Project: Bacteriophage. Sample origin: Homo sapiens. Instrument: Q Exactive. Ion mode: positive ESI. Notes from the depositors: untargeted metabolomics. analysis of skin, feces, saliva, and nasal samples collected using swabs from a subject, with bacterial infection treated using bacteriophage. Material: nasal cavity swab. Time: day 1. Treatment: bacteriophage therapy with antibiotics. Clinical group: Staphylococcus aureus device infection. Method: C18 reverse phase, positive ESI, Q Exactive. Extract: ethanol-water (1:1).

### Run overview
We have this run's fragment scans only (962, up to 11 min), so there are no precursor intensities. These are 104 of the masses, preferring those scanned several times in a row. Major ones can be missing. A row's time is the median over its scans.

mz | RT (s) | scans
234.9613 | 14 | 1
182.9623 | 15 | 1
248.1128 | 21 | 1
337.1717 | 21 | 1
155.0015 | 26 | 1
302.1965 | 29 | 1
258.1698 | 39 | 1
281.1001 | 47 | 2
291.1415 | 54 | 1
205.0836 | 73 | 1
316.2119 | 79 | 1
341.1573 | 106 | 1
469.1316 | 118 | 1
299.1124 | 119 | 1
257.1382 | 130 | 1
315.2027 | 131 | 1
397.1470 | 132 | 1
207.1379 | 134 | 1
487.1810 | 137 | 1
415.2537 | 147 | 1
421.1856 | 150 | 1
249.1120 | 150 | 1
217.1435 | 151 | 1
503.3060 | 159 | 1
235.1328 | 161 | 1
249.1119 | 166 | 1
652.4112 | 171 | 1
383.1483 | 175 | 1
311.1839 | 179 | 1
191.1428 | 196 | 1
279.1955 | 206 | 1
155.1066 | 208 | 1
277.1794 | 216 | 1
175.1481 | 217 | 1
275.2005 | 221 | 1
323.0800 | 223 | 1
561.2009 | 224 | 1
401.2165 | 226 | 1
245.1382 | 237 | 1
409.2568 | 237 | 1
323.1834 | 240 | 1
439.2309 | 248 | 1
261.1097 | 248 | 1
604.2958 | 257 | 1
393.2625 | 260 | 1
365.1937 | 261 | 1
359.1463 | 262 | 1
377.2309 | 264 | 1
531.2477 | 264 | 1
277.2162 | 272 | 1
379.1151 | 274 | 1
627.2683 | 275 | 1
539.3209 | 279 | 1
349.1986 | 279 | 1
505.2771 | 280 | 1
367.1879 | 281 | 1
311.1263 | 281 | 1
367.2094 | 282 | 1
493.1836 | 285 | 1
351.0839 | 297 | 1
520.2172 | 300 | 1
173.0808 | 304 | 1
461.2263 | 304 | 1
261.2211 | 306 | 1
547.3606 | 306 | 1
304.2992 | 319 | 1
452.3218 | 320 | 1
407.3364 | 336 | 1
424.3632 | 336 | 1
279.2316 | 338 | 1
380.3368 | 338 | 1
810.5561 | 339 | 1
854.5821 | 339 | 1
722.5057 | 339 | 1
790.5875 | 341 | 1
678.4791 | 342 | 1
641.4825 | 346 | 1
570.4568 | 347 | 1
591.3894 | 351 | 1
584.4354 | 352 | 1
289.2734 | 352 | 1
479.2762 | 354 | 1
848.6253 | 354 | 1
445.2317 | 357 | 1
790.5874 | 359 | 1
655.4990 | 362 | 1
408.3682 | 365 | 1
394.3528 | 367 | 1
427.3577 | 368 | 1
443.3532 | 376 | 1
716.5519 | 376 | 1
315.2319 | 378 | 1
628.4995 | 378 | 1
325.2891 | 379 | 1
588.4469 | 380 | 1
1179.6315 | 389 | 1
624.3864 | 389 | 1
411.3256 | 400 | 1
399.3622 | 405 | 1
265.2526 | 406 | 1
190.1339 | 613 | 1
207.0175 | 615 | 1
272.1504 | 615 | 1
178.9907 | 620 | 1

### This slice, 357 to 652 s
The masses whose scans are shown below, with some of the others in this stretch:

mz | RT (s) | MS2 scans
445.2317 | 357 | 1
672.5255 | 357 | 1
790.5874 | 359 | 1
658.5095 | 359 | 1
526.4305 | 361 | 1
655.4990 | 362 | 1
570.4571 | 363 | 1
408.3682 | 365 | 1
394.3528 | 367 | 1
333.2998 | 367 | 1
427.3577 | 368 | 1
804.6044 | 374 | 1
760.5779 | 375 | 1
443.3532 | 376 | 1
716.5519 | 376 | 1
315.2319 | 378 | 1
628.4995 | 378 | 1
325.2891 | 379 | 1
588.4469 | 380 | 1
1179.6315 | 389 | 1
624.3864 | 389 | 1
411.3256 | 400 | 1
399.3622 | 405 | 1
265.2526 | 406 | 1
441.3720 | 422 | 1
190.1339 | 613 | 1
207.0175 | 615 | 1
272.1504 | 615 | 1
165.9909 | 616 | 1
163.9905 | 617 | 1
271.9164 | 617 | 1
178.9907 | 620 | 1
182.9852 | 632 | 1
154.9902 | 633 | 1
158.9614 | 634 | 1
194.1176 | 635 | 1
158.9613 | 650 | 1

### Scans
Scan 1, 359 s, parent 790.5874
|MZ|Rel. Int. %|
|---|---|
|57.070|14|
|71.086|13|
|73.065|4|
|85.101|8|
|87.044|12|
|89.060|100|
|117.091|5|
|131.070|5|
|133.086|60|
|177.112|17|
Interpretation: Ion formula probably C39H84NO14+.
Possible structures for C39H80O14 [M+NH4]+ (probability):
  CCCCCCCCCCCCCOCCOCCOCCOCCOCCOCCOCCOCCOCCOCCOCCOCCOCCO (0.47)
  other (0.53)
Peak formulas, by exact mass:
  177.112 C8H17O4+
  133.086 C6H13O3+
  131.070 C6H11O3+
  117.091 C6H13O2+
  89.060 C4H9O2+
  87.044 C4H7O2+
  85.101 C6H13+
  73.065 C4H9O+
  71.086 C5H11+
  57.070 C4H9+

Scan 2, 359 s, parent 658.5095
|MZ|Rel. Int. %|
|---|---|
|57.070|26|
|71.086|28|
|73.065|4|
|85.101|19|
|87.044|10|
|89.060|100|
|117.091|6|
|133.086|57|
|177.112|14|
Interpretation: [M+NH4]+ of C33H68O11; a weak lead is C13-Alcohol-10-ethoxylate, CCCCCCCCCCCCCOCCOCCOCCOCCOCCOCCOCCOCCOCCOCCO or something close to it. Class: Organooxygen compounds.
Possible structures for C33H68O11 [M+NH4]+ (probability):
  C13-Alcohol-10-ethoxylate, CCCCCCCCCCCCCOCCOCCOCCOCCOCCOCCOCCOCCOCCOCCO (0.38)
  CC(C)CCCCCCCCCCOCCOCCOCCOCCOCCOCCOCCOCCOCCOCCO (0.04)
  other (0.58)
Peak formulas, by exact mass:
  177.112 C8H17O4+
  133.086 C6H13O3+
  117.091 C6H13O2+
  89.060 C4H9O2+
  87.044 C4H7O2+
  85.101 C6H13+
  73.065 C4H9O+
  71.086 C5H11+
  57.070 C4H9+

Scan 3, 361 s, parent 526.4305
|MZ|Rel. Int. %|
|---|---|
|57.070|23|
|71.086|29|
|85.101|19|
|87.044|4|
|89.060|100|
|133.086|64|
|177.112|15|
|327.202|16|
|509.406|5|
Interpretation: [M+NH4]+ of C27H56O8; a weak lead is CCCCCCCCCCCCCOCCOCCOCCOCCOCCOCCOCCO or something close to it.
Peak formulas, by exact mass:
  509.406 C27H57O8+ (NH3 lost)
  327.202 C14H31O8+
  87.044 C4H7O2+
  85.101 C6H13+
  71.086 C5H11+
  57.070 C4H9+

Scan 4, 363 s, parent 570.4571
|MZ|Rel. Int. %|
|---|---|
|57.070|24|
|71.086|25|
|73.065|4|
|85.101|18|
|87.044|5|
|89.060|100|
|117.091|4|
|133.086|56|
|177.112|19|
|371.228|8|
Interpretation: [M+NH4]+ of C29H60O9; a weak lead is CCCCCCCCCCCCCOCCOCCOCCOCCOCCOCCOCCOCCO or something close to it. Class: Organooxygen compounds.
Possible structures for C29H60O9 [M+NH4]+ (probability):
  CCCCCCCCCCCCCOCCOCCOCCOCCOCCOCCOCCOCCO (0.41)
  CC(C)CCCCCCCCCCOCCOCCOCCOCCOCCOCCOCCOCCO (0.10)
  other (0.49)
Peak formulas, by exact mass:
  371.228 C16H35O9+
  177.112 C8H17O4+
  133.086 C6H13O3+
  117.091 C6H13O2+
  89.060 C4H9O2+
  87.044 C4H7O2+
  85.101 C6H13+
  73.065 C4H9O+
  71.086 C5H11+
  57.070 C4H9+

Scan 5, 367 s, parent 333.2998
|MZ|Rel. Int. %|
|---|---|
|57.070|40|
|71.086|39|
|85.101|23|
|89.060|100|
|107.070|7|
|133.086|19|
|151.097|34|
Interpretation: [M+H]+ of C19H40O4; a weak lead is 2-[2-(2-tridecoxyethoxy)ethoxy]ethanol, CCCCCCCCCCCCCOCCOCCOCCO or something close to it.
Peak formulas, by exact mass:
  151.097 C6H15O4+
  107.070 C4H11O3+
  85.101 C6H13+
  71.086 C5H11+
  57.070 C4H9+

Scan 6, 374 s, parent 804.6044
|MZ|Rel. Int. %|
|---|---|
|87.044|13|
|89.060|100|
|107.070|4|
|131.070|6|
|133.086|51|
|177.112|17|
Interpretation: C40H86NO14+; most likely C40H82O14 as [M+NH4]+. No structure assigned. Class: Organooxygen compounds. This scan alone may not settle the call.
Possible structures for C40H82O14 [M+NH4]+ (probability):
  CCCCCCCCCCCCCCOCCOCCOCCOCCOCCOCCOCCOCCOCCOCCOCCOCCOCCO (0.40)
  other (0.60)
Peak formulas, by exact mass:
  177.112 C8H17O4+
  133.086 C6H13O3+
  131.070 C6H11O3+
  107.070 C4H11O3+
  89.060 C4H9O2+
  87.044 C4H7O2+

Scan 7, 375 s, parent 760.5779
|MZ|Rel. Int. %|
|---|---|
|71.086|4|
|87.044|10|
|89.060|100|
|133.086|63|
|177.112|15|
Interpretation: [M+NH4]+ of C38H78O13; a weak lead is CCCCCCCCCCCCCCOCCOCCOCCOCCOCCOCCOCCOCCOCCOCCOCCOCCO or something close to it. Class: Organooxygen compounds.
Peak formulas, by exact mass:
  177.112 C8H17O4+
  133.086 C6H13O3+
  89.060 C4H9O2+
  87.044 C4H7O2+
  71.086 C5H11+

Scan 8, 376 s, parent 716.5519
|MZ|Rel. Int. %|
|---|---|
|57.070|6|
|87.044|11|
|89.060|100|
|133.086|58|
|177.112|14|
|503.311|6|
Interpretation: C36H78NO12+; most likely C36H74O12 as [M+NH4]+. No structure assigned. Class: Organooxygen compounds.
Possible structures for C36H74O12 [M+NH4]+ (probability):
  CCCCCCCCCCCCCCOCCOCCOCCOCCOCCOCCOCCOCCOCCOCCOCCO (0.46)
  other (0.54)
Peak formulas, by exact mass:
  177.112 C8H17O4+
  133.086 C6H13O3+
  89.060 C4H9O2+
  87.044 C4H7O2+
  57.070 C4H9+

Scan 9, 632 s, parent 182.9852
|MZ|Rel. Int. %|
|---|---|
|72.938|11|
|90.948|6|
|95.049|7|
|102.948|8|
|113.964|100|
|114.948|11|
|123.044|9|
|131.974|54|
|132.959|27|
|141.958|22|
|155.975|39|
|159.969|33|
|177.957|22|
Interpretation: Likely inorganic or metal-containing ion.

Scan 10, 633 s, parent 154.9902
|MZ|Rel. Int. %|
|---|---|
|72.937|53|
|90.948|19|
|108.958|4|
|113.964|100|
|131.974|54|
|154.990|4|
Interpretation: Likely inorganic or metal-containing ion.

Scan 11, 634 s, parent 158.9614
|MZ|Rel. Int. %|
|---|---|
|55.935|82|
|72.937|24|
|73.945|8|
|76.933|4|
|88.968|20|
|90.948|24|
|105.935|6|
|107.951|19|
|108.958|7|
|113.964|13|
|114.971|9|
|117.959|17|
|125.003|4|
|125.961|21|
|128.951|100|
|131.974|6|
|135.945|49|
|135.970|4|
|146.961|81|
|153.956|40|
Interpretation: Likely salt cluster ion.

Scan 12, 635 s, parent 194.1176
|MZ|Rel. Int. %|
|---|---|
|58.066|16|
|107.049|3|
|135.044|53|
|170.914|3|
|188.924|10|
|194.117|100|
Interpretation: C11H16NO2+; most likely C11H16NO2 as [M]+. No structure assigned.
Possible structures for C11H16NO2 [M]+ (probability):
  (4-carboxyphenyl)methyl-trimethylazanium, C[N+](C)(C)Cc1ccc(C(=O)O)cc1 (0.58)
  (3-carboxyphenyl)methyl-trimethylazanium, C[N+](C)(C)Cc1cccc(C(=O)O)c1 (0.03)
  other (0.39)
Peak formulas, by exact mass:
  194.117 C11H16NO2+ (precursor)
  135.044 C8H7O2+ (C3H9N lost)
  107.049 C7H7O+ (C4H9NO lost)
  58.066 C3H8N+

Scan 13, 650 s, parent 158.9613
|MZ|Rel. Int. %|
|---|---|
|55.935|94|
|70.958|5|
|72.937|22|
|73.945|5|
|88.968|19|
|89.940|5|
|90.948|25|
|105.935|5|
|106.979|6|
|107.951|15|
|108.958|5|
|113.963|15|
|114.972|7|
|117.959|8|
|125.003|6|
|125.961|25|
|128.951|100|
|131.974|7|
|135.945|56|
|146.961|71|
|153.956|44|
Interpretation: Likely salt cluster ion.

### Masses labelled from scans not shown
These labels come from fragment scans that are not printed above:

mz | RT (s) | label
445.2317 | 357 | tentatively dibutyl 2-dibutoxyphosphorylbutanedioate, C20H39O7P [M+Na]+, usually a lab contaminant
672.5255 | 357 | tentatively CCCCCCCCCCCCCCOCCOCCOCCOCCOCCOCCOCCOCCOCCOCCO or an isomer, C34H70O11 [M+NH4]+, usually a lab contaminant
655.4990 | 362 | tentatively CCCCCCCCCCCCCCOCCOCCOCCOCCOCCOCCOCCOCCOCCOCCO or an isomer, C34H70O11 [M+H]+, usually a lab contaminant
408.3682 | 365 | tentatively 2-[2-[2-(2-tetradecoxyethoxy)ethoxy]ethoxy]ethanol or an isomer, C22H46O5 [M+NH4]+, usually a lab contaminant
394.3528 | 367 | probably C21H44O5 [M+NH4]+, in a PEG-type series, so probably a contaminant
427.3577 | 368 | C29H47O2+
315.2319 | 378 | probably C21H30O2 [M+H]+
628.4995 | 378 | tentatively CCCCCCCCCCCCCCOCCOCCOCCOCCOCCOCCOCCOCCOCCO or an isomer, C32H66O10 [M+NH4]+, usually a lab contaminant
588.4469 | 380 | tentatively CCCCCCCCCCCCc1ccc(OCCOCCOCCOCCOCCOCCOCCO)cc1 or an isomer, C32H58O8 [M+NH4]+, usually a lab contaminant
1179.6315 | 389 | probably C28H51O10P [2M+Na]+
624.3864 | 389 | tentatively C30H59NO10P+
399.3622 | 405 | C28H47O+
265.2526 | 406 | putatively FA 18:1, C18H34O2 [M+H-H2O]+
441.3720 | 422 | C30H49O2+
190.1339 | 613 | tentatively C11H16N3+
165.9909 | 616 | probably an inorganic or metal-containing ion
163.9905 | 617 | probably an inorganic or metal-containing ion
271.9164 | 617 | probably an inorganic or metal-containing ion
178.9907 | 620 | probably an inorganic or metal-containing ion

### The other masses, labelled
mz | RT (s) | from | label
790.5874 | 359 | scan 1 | tentatively C39H84NO14+
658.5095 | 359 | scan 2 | tentatively C13-Alcohol-10-ethoxylate or an isomer, C33H68O11 [M+NH4]+, usually a lab contaminant
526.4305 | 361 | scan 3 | tentatively CCCCCCCCCCCCCOCCOCCOCCOCCOCCOCCOCCO or an isomer, C27H56O8 [M+NH4]+, usually a lab contaminant
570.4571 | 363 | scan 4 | tentatively CCCCCCCCCCCCCOCCOCCOCCOCCOCCOCCOCCOCCO or an isomer, C29H60O9 [M+NH4]+, usually a lab contaminant
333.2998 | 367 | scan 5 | tentatively 2-[2-(2-tridecoxyethoxy)ethoxy]ethanol or an isomer, C19H40O4 [M+H]+, usually a lab contaminant
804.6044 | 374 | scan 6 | probably C40H82O14 [M+NH4]+, in a PEG-type series, so probably a contaminant
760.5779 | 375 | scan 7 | tentatively CCCCCCCCCCCCCCOCCOCCOCCOCCOCCOCCOCCOCCOCCOCCOCCOCCO or an isomer, C38H78O13 [M+NH4]+, usually a lab contaminant
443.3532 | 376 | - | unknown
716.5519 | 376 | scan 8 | probably C36H74O12 [M+NH4]+, in a PEG-type series, so probably a contaminant
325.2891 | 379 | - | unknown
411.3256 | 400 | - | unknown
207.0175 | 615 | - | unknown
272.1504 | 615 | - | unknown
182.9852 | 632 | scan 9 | probably an inorganic or metal-containing ion
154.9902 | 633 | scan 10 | probably an inorganic or metal-containing ion
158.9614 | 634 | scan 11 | probably a salt cluster ion
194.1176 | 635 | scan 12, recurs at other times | probably C11H16NO2 [M]+ (perhaps background, or a peak's tail)
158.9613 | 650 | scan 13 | probably a salt cluster ion